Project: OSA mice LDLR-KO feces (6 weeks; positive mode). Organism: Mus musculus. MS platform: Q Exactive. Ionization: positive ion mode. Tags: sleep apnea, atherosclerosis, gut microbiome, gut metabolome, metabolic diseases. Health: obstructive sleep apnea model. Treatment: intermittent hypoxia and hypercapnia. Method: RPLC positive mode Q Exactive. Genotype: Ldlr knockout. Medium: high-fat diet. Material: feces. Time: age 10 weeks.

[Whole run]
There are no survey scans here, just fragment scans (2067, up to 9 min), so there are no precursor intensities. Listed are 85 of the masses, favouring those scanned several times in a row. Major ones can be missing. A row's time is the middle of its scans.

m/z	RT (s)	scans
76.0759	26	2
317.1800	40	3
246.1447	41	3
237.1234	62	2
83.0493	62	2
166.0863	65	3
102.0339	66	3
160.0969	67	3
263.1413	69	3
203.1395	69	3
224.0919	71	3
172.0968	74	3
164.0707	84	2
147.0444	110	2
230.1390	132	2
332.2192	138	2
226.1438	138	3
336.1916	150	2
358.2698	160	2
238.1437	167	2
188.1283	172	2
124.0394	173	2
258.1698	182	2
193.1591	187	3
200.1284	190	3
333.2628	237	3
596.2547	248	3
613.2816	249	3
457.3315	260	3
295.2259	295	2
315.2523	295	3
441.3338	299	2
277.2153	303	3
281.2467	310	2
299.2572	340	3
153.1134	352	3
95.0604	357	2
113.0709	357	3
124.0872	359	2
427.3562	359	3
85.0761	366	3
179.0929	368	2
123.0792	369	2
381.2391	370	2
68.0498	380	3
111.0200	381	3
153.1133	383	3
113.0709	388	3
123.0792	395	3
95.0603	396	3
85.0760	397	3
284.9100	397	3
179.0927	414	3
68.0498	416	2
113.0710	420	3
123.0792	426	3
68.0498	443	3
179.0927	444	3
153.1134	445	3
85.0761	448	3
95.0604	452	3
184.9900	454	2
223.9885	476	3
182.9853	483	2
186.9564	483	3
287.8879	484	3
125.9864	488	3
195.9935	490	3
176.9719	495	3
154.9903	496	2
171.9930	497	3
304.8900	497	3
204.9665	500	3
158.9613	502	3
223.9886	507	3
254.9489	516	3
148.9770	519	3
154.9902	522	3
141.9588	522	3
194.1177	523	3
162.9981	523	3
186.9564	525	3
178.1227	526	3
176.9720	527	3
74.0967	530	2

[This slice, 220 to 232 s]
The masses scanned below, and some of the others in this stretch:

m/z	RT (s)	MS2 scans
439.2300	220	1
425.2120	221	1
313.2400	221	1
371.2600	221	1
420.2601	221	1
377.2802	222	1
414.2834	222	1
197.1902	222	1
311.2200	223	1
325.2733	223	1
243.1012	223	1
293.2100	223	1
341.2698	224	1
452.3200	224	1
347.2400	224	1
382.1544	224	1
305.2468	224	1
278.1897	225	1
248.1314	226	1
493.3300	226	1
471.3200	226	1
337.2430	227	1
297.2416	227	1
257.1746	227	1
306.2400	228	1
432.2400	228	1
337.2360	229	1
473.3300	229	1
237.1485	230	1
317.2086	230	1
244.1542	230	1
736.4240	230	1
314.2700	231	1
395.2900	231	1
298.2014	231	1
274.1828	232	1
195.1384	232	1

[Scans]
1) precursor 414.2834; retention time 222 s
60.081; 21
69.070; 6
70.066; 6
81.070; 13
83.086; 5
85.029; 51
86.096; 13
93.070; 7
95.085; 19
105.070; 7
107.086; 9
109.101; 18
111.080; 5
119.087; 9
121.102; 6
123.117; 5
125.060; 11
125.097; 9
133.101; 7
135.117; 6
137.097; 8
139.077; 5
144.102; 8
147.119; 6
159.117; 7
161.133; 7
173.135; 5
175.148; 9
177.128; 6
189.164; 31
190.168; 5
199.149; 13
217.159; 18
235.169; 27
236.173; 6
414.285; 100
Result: Level 3: CAR 15:2;O2 | C22H39NO6 | [M+H]+.
Peaks:
  m/z 60.081 C3H10N+
  m/z 69.070 C5H9+
  m/z 70.066 C4H8N+
  m/z 81.070 C6H9+
  m/z 83.086 C6H11+
  m/z 85.029 C4H5O2+
  m/z 86.096 C5H12N+
  m/z 93.070 C7H9+
  m/z 95.085 C7H11+
  m/z 105.070 C8H9+
  m/z 107.086 C8H11+
  m/z 109.101 C8H13+
  m/z 111.080 C7H11O+
  m/z 123.117 C9H15+
  m/z 125.060 C7H9O2+
  m/z 125.097 C8H13O+
  m/z 133.101 C10H13+
  m/z 135.117 C10H15+
  m/z 137.097 C9H13O+
  m/z 144.102 C7H14NO2+
  m/z 159.117 C12H15+
  m/z 161.133 C12H17+
  m/z 175.148 C13H19+
  m/z 177.128 C12H17O+
  m/z 189.164 C14H21+
  m/z 199.149 C15H19+
  m/z 217.159 C15H21O+
  m/z 235.169 C15H23O2+
  m/z 414.285 C22H40NO6+ precursor

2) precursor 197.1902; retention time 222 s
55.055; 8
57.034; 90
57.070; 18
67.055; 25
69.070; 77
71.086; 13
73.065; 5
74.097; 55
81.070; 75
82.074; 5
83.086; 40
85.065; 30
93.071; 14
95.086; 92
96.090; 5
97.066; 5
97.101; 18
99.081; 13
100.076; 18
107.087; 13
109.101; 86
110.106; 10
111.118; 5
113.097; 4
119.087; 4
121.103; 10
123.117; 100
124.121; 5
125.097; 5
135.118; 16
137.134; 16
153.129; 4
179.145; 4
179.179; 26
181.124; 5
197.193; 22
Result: Ion formula C13H25O+; adduct and structure open.
Peaks:
  m/z 55.055 C4H7+
  m/z 57.034 C3H5O+
  m/z 57.070 C4H9+
  m/z 67.055 C5H7+
  m/z 69.070 C5H9+
  m/z 71.086 C5H11+
  m/z 73.065 C4H9O+
  m/z 81.070 C6H9+
  m/z 83.086 C6H11+
  m/z 85.065 C5H9O+
  m/z 93.071 C7H9+
  m/z 95.086 C7H11+
  m/z 97.066 C6H9O+
  m/z 97.101 C7H13+
  m/z 99.081 C6H11O+ (C7H14 lost)
  m/z 107.087 C8H11+
  m/z 109.101 C8H13+ (C5H12O lost)
  m/z 111.118 C8H15+ (C5H10O lost)
  m/z 113.097 C7H13O+ (C6H12 lost)
  m/z 123.117 C9H15+ (C4H10O lost)
  m/z 125.097 C8H13O+ (C5H12 lost)
  m/z 179.179 C13H23+ (H2O lost)

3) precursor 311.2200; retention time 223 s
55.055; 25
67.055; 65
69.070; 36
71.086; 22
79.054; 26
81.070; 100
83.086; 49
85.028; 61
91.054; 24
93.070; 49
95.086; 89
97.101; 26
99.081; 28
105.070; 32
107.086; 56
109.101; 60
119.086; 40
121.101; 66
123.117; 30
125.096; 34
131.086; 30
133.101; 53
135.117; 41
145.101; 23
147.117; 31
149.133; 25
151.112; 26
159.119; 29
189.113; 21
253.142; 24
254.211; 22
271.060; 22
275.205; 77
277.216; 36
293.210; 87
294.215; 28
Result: Ion formula C18H31O4+; adduct and structure open.
Peaks:
  m/z 55.055 C4H7+
  m/z 67.055 C5H7+
  m/z 69.070 C5H9+
  m/z 71.086 C5H11+
  m/z 79.054 C6H7+
  m/z 81.070 C6H9+
  m/z 83.086 C6H11+
  m/z 85.028 C4H5O2+
  m/z 91.054 C7H7+
  m/z 93.070 C7H9+
  m/z 95.086 C7H11+
  m/z 97.101 C7H13+
  m/z 99.081 C6H11O+
  m/z 105.070 C8H9+
  m/z 107.086 C8H11+
  m/z 109.101 C8H13+
  m/z 119.086 C9H11+
  m/z 123.117 C9H15+
  m/z 125.096 C8H13O+
  m/z 131.086 C10H11+
  m/z 133.101 C10H13+
  m/z 135.117 C10H15+
  m/z 145.101 C11H13+
  m/z 147.117 C11H15+
  m/z 149.133 C11H17+
  m/z 151.112 C10H15O+
  m/z 189.113 C9H17O4+
  m/z 253.142 C14H21O4+ (C4H10 lost)
  m/z 293.210 C18H29O3+ (H2O lost)

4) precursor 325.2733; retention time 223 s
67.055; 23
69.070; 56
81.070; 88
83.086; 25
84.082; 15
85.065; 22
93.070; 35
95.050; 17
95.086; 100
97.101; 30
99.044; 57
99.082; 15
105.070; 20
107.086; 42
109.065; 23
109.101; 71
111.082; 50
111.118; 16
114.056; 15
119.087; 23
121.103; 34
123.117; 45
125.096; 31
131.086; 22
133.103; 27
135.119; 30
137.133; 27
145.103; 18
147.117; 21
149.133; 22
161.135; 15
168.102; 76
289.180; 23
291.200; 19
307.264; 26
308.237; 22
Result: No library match. No confident formula. Losses from the precursor: H2O to 307.264. Fragments with one fitting formula: 149.133 C11H17+, 137.133 C10H17+, 123.117 C9H15+, 114.056 C5H8NO2+, 111.082 C7H11O+, 109.101 C8H13+, 107.086 C8H11+, 105.070 C8H9+, 99.082 C6H11O+, 97.101 C7H13+, 95.086 C7H11+, 95.050 C6H7O+, 93.070 C7H9+, 84.082 C5H10N+, 83.086 C6H11+, 81.070 C6H9+, 69.070 C5H9+, 67.055 C5H7+. Commonly read as 84.082 (lysine or pipecolate immonium), though other structures fit.

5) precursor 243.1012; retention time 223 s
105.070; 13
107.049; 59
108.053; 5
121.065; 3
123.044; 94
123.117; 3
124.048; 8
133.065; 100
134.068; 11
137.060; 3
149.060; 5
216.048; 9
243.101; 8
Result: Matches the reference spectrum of Equol. Formula C15H14O3, ion [M+H]+, structure Oc1ccc(C2COc3cc(O)ccc3C2)cc1. Class: Isoflavonoids.
Peaks:
  m/z 105.070 C8H9+
  m/z 107.049 C7H7O+ hydroxybenzyl
  m/z 121.065 C8H9O+
  m/z 123.044 C7H7O2+
  m/z 133.065 C9H9O+
  m/z 137.060 C8H9O2+
  m/z 149.060 C9H9O2+ (piece *C1COc2cc(O)ccc2C1)
  m/z 243.101 C15H15O3+ precursor

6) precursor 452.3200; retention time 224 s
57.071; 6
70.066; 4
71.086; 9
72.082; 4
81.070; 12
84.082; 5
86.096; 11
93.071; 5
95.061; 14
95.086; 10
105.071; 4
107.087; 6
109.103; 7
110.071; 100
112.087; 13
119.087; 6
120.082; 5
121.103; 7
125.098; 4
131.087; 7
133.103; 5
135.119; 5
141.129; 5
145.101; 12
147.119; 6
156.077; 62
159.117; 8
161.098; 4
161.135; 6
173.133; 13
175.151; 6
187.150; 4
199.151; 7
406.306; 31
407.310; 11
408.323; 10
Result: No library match. No confident formula. Fragments with one fitting formula: 173.133 C13H17+, 159.117 C12H15+, 145.101 C11H13+, 119.087 C9H11+, 107.087 C8H11+, 95.086 C7H11+, 95.061 C5H7N2+, 93.071 C7H9+, 86.096 C5H12N+, 81.070 C6H9+, 71.086 C5H11+, 57.071 C4H9+.

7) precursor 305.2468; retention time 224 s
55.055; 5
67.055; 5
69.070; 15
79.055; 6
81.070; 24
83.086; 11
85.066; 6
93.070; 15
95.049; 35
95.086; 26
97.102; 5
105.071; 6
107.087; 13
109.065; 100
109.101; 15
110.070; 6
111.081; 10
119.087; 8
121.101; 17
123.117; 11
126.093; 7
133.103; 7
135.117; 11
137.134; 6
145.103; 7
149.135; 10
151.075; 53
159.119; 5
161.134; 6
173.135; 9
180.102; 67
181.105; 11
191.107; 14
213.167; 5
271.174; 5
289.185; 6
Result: Best ion formula, uncertain: C20H33O2+.
Peaks:
  m/z 55.055 C4H7+
  m/z 67.055 C5H7+
  m/z 69.070 C5H9+
  m/z 79.055 C6H7+
  m/z 81.070 C6H9+
  m/z 83.086 C6H11+
  m/z 85.066 C5H9O+
  m/z 93.070 C7H9+
  m/z 95.049 C6H7O+
  m/z 95.086 C7H11+
  m/z 97.102 C7H13+
  m/z 105.071 C8H9+
  m/z 107.087 C8H11+
  m/z 109.065 C7H9O+
  m/z 109.101 C8H13+
  m/z 111.081 C7H11O+
  m/z 123.117 C9H15+
  m/z 135.117 C10H15+
  m/z 151.075 C9H11O2+
  m/z 191.107 C12H15O2+

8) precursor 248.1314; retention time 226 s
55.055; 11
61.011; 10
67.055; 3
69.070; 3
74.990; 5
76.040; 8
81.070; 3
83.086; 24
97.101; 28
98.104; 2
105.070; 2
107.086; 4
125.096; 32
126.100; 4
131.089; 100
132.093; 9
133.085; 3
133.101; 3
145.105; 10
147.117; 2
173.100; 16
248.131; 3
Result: Ion formula C11H22NO3S+; adduct and structure open. Class: Carboxylic acids and derivatives.
Peaks:
  m/z 55.055 C4H7+
  m/z 61.011 C2H5S+
  m/z 74.990 C2H3OS+
  m/z 76.040 C2H6NO2+
  m/z 83.086 C6H11+
  m/z 97.101 C7H13+
  m/z 107.086 C8H11+
  m/z 125.096 C8H13O+
  m/z 131.089 C7H15S+
  m/z 145.105 C8H17S+
  m/z 173.100 C9H17OS+ (C2H5NO2 lost)
  m/z 248.131 C11H22NO3S+ precursor

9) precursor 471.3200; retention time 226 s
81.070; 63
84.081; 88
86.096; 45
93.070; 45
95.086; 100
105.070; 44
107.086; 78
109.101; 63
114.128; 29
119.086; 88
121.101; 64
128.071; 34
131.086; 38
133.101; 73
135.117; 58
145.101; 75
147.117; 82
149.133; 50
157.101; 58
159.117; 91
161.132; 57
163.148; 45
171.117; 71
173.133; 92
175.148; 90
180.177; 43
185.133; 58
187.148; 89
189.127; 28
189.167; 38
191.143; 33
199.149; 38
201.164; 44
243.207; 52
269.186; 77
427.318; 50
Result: Formula C28H42N2O4 ([M+H]+), rings plus double bonds: 9. No structure assigned.
Peaks:
  m/z 81.070 C6H9+
  m/z 84.081 C5H10N+
  m/z 86.096 C5H12N+
  m/z 93.070 C7H9+
  m/z 95.086 C7H11+
  m/z 105.070 C8H9+
  m/z 107.086 C8H11+
  m/z 109.101 C8H13+
  m/z 114.128 C7H16N+
  m/z 119.086 C9H11+
  m/z 128.071 C6H10NO2+
  m/z 131.086 C10H11+
  m/z 133.101 C10H13+
  m/z 135.117 C10H15+
  m/z 145.101 C11H13+
  m/z 147.117 C11H15+
  m/z 149.133 C11H17+
  m/z 157.101 C12H13+
  m/z 159.117 C12H15+
  m/z 161.132 C12H17+
  m/z 163.148 C12H19+
  m/z 171.117 C13H15+
  m/z 173.133 C13H17+
  m/z 175.148 C13H19+
  m/z 185.133 C14H17+
  m/z 187.148 C14H19+
  m/z 189.127 C13H17O+
  m/z 191.143 C13H19O+
  m/z 199.149 C15H19+
  m/z 201.164 C15H21+
  m/z 243.207 C13H27N2O2+
  m/z 269.186 C14H25N2O3+

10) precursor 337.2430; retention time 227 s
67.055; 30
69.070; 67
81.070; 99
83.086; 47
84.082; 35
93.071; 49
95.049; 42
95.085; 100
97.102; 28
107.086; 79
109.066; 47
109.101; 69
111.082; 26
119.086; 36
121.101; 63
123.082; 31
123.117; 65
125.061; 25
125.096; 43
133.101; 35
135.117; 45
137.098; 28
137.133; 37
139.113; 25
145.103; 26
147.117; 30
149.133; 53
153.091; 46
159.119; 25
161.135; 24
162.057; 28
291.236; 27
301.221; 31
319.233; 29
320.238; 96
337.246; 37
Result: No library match. No confident formula. Losses from the precursor: H2O to 319.233, 2 H2O to 301.221, CH2O2 to 291.236. Fragments with one fitting formula: 149.133 C11H17+, 147.117 C11H15+, 137.133 C10H17+, 135.117 C10H15+, 133.101 C10H13+, 125.061 C7H9O2+, 123.117 C9H15+, 119.086 C9H11+, 111.082 C7H11O+, 109.101 C8H13+, 109.066 C7H9O+, 107.086 C8H11+, 97.102 C7H13+, 95.085 C7H11+, 93.071 C7H9+, 84.082 C5H10N+, 83.086 C6H11+, 81.070 C6H9+, 69.070 C5H9+, 67.055 C5H7+. Commonly read as 84.082 (lysine or pipecolate immonium), though other structures fit.

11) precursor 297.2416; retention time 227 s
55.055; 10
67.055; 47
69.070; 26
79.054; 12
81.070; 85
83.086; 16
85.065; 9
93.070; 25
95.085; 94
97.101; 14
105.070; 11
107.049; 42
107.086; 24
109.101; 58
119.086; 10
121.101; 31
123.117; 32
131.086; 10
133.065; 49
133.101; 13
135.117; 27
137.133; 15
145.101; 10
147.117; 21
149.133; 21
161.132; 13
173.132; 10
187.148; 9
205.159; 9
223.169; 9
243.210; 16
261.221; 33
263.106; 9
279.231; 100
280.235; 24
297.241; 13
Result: Ion formula C18H33O3+; adduct and structure open.
Peaks:
  m/z 55.055 C4H7+
  m/z 67.055 C5H7+
  m/z 69.070 C5H9+
  m/z 79.054 C6H7+
  m/z 81.070 C6H9+
  m/z 83.086 C6H11+
  m/z 85.065 C5H9O+
  m/z 93.070 C7H9+
  m/z 95.085 C7H11+
  m/z 97.101 C7H13+
  m/z 105.070 C8H9+
  m/z 107.049 C7H7O+
  m/z 107.086 C8H11+
  m/z 109.101 C8H13+
  m/z 119.086 C9H11+
  m/z 123.117 C9H15+
  m/z 131.086 C10H11+
  m/z 133.065 C9H9O+
  m/z 133.101 C10H13+
  m/z 135.117 C10H15+
  m/z 137.133 C10H17+
  m/z 145.101 C11H13+
  m/z 147.117 C11H15+
  m/z 149.133 C11H17+
  m/z 161.132 C12H17+
  m/z 223.169 C14H23O2+ (C4H10O lost)
  m/z 243.210 C18H27+ (3 H2O lost)
  m/z 261.221 C18H29O+ (2 H2O lost)
  m/z 279.231 C18H31O2+ (H2O lost)
  m/z 297.241 C18H33O3+ precursor

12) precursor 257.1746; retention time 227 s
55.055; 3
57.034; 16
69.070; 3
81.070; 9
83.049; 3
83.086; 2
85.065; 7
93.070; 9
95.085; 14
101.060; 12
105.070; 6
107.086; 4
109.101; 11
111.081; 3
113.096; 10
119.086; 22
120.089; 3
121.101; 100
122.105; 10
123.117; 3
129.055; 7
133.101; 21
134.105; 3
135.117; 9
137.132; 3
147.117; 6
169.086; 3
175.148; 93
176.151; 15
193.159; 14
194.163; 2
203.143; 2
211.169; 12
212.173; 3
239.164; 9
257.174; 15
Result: Level 3: related to the [M+H]+ ion of Dodecanedioic acid, O=C(O)CCCCCCCCCCC(=O)O, with +C2H2 (+26.0157 Da). That gives C14H24O4 ([M+H]+). The link is tentative.
Peaks:
  m/z 55.055 C4H7+
  m/z 57.034 C3H5O+
  m/z 69.070 C5H9+
  m/z 81.070 C6H9+
  m/z 83.049 C5H7O+
  m/z 83.086 C6H11+
  m/z 85.065 C5H9O+
  m/z 93.070 C7H9+
  m/z 95.085 C7H11+
  m/z 101.060 C5H9O2+
  m/z 105.070 C8H9+
  m/z 107.086 C8H11+
  m/z 109.101 C8H13+
  m/z 111.081 C7H11O+
  m/z 119.086 C9H11+
  m/z 123.117 C9H15+
  m/z 133.101 C10H13+
  m/z 135.117 C10H15+
  m/z 147.117 C11H15+
  m/z 175.148 C13H19+
  m/z 193.159 C13H21O+ (CH2O2 + H2O lost)
  m/z 203.143 C14H19O+ (3 H2O lost)
  m/z 211.169 C13H23O2+ (CH2O2 lost)
  m/z 239.164 C14H23O3+ (H2O lost)
  m/z 257.174 C14H25O4+ precursor

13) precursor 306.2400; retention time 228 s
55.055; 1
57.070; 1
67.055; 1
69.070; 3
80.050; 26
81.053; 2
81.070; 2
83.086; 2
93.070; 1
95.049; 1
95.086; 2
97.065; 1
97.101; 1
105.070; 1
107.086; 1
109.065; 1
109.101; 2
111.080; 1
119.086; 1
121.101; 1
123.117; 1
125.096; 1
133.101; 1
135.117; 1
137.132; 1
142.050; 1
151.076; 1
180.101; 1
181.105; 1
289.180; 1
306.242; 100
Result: Ion formula C19H32NO2+; adduct and structure open.
Peaks:
  m/z 55.055 C4H7+
  m/z 57.070 C4H9+
  m/z 69.070 C5H9+
  m/z 80.050 C5H6N+
  m/z 81.070 C6H9+
  m/z 83.086 C6H11+
  m/z 95.086 C7H11+
  m/z 97.101 C7H13+
  m/z 107.086 C8H11+
  m/z 109.101 C8H13+
  m/z 111.080 C7H11O+
  m/z 135.117 C10H15+
  m/z 180.101 C10H14NO2+
  m/z 306.242 C19H32NO2+ precursor

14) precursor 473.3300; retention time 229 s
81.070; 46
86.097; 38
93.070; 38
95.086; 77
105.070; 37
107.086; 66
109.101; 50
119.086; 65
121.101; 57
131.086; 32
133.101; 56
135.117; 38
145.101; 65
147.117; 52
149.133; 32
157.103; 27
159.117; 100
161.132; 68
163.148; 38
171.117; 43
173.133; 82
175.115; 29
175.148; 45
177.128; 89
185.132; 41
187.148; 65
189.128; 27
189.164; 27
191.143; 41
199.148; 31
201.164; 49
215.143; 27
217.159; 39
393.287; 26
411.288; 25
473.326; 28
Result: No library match. No confident formula. Fragments with one fitting formula: 173.133 C13H17+, 163.148 C12H19+, 161.132 C12H17+, 159.117 C12H15+, 149.133 C11H17+, 147.117 C11H15+, 145.101 C11H13+, 135.117 C10H15+, 133.101 C10H13+, 131.086 C10H11+, 119.086 C9H11+, 109.101 C8H13+, 107.086 C8H11+, 105.070 C8H9+, 95.086 C7H11+, 93.070 C7H9+, 86.097 C5H12N+, 81.070 C6H9+. Commonly read as 86.097 (leucine or isoleucine immonium), though other structures fit.

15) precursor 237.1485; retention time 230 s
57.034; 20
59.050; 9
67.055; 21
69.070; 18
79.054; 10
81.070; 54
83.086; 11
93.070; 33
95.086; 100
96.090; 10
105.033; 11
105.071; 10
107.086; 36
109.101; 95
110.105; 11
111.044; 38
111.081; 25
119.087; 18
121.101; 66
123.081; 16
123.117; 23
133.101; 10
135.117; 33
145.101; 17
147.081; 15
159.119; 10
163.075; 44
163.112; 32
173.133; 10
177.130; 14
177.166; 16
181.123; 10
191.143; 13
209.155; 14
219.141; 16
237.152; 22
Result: Ion formula C14H21O3+; adduct and structure open.
Peaks:
  m/z 57.034 C3H5O+
  m/z 59.050 C3H7O+
  m/z 67.055 C5H7+
  m/z 69.070 C5H9+
  m/z 79.054 C6H7+
  m/z 81.070 C6H9+
  m/z 83.086 C6H11+
  m/z 93.070 C7H9+
  m/z 95.086 C7H11+
  m/z 105.033 C7H5O+
  m/z 105.071 C8H9+
  m/z 107.086 C8H11+
  m/z 109.101 C8H13+
  m/z 111.044 C6H7O2+
  m/z 111.081 C7H11O+
  m/z 123.081 C8H11O+
  m/z 123.117 C9H15+
  m/z 133.101 C10H13+
  m/z 135.117 C10H15+
  m/z 145.101 C11H13+ (C3H8O3 lost)
  m/z 147.081 C10H11O+ (C4H10O2 lost)
  m/z 163.075 C10H11O2+ (C4H10O lost)
  m/z 163.112 C11H15O+ (C3H6O2 lost)
  m/z 173.133 C13H17+ (CH2O2 + H2O lost)
  m/z 181.123 C11H17O2+ (C3H4O lost)
  m/z 191.143 C13H19O+ (CH2O2 lost)
  m/z 209.155 C13H21O2+ (CO lost)

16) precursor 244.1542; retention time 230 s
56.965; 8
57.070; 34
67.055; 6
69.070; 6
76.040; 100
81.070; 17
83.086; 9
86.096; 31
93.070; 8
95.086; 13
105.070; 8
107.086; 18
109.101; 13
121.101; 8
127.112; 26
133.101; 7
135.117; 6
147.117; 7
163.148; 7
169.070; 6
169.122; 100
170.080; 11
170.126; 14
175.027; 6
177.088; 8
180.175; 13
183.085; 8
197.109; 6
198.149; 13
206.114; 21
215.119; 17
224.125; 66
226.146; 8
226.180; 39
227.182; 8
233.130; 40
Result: Ion formula C12H22NO4+; adduct and structure open. Class: Carboxylic acids and derivatives.
Peaks:
  m/z 57.070 C4H9+
  m/z 67.055 C5H7+
  m/z 69.070 C5H9+
  m/z 76.040 C2H6NO2+
  m/z 81.070 C6H9+
  m/z 83.086 C6H11+
  m/z 86.096 C5H12N+
  m/z 93.070 C7H9+
  m/z 95.086 C7H11+
  m/z 105.070 C8H9+
  m/z 107.086 C8H11+
  m/z 109.101 C8H13+
  m/z 127.112 C8H15O+
  m/z 133.101 C10H13+
  m/z 135.117 C10H15+
  m/z 147.117 C11H15+
  m/z 169.122 C10H17O2+ (C2H5NO2 lost)
  m/z 170.080 C8H12NO3+ (C4H10O lost)
  m/z 198.149 C11H20NO2+ (CH2O2 lost)

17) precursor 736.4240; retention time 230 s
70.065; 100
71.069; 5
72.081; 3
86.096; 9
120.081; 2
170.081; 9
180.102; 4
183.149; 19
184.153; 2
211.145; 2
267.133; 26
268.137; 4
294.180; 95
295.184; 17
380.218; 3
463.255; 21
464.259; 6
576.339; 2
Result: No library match. No confident formula. Fragments with one fitting formula: 86.096 C5H12N+, 70.065 C4H8N+. Commonly read as 70.065 (proline immonium), though other structures fit.

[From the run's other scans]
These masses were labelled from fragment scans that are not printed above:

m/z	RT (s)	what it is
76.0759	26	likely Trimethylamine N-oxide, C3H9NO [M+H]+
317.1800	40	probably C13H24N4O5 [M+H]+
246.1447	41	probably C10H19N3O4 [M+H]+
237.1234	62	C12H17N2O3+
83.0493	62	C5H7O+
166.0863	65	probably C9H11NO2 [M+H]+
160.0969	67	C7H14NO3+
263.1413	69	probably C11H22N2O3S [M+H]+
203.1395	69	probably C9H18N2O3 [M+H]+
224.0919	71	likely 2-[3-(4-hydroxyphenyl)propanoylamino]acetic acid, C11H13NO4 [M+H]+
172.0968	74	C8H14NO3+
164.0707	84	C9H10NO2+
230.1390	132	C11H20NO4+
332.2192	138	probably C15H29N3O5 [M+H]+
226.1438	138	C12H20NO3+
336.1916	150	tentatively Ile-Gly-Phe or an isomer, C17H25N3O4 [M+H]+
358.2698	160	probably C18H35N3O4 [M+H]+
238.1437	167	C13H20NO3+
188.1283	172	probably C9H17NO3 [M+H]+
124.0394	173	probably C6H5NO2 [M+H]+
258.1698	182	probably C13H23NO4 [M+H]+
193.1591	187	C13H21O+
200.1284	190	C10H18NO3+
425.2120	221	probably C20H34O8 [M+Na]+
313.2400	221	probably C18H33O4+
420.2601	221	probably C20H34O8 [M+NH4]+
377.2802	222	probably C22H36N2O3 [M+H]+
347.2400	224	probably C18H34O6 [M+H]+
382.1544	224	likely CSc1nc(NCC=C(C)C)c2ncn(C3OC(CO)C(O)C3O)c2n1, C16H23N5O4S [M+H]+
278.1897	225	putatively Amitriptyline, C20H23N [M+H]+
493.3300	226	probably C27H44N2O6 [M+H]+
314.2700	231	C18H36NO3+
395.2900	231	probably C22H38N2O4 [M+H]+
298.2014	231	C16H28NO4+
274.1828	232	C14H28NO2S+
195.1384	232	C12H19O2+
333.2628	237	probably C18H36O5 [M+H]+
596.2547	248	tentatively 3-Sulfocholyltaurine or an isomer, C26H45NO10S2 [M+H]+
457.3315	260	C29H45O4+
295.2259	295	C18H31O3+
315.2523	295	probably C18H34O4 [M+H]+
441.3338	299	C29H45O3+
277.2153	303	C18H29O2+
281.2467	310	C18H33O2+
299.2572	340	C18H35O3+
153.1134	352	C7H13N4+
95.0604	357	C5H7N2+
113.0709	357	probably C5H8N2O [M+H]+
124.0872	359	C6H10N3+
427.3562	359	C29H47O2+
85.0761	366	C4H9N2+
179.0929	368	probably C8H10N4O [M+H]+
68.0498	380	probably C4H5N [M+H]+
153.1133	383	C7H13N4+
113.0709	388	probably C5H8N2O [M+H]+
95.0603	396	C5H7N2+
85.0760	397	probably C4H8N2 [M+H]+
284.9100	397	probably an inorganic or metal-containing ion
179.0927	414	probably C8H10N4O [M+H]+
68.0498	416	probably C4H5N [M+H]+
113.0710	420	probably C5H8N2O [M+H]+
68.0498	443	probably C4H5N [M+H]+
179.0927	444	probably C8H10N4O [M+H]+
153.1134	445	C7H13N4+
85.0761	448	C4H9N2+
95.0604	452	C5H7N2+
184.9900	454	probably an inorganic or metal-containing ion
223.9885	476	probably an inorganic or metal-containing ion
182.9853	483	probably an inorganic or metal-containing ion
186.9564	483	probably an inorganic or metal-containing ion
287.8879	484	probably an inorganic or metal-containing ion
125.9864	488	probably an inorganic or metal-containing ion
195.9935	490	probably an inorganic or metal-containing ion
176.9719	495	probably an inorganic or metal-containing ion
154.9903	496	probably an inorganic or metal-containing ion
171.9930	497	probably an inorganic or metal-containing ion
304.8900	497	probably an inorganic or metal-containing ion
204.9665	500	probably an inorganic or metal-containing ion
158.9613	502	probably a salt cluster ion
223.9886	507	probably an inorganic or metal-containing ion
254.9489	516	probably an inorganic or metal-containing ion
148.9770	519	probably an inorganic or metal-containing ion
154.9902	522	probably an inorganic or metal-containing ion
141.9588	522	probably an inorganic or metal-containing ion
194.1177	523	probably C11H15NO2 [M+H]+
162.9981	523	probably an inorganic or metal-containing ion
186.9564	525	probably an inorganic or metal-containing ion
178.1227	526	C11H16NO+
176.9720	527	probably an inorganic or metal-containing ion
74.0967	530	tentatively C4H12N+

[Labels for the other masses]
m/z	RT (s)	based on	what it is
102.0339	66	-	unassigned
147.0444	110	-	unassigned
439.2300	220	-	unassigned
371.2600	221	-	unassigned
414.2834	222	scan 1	CAR 15:2;O2, C22H39NO6 [M+H]+
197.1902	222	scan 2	C13H25O+
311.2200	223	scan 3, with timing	probably [M+H-2H2O]+ of the molecule that gives 347.2400 (C18H34O6)
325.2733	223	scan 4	unassigned
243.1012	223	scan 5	putatively Equol, C15H14O3 [M+H]+
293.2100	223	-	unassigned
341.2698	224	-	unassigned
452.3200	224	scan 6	unassigned
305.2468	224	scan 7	tentatively C20H33O2+
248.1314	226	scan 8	C11H22NO3S+
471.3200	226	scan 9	probably C28H42N2O4 [M+H]+
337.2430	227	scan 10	unassigned
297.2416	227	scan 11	C18H33O3+
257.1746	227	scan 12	probably C14H24O4 [M+H]+
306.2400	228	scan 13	C19H32NO2+
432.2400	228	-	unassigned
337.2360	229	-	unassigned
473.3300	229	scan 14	unassigned
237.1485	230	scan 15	C14H21O3+
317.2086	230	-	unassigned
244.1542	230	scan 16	C12H22NO4+
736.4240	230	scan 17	unassigned
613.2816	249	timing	probably [M+NH4]+ of the molecule that gives 596.2547 (tentatively 3-Sulfocholyltaurine or an isomer)
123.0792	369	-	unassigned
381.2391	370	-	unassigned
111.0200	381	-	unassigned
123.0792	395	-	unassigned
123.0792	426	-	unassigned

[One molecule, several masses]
- At 224 s, 2 masses probably come from one molecule, C18H34O6: 347.2400 [M+H]+ and 311.2200 [M+H-2H2O]+.
- At 248 s, 2 masses probably come from one molecule, tentatively 3-Sulfocholyltaurine or an isomer (C26H45NO10S2): 596.2547 [M+H]+ and 613.2816 [M+NH4]+.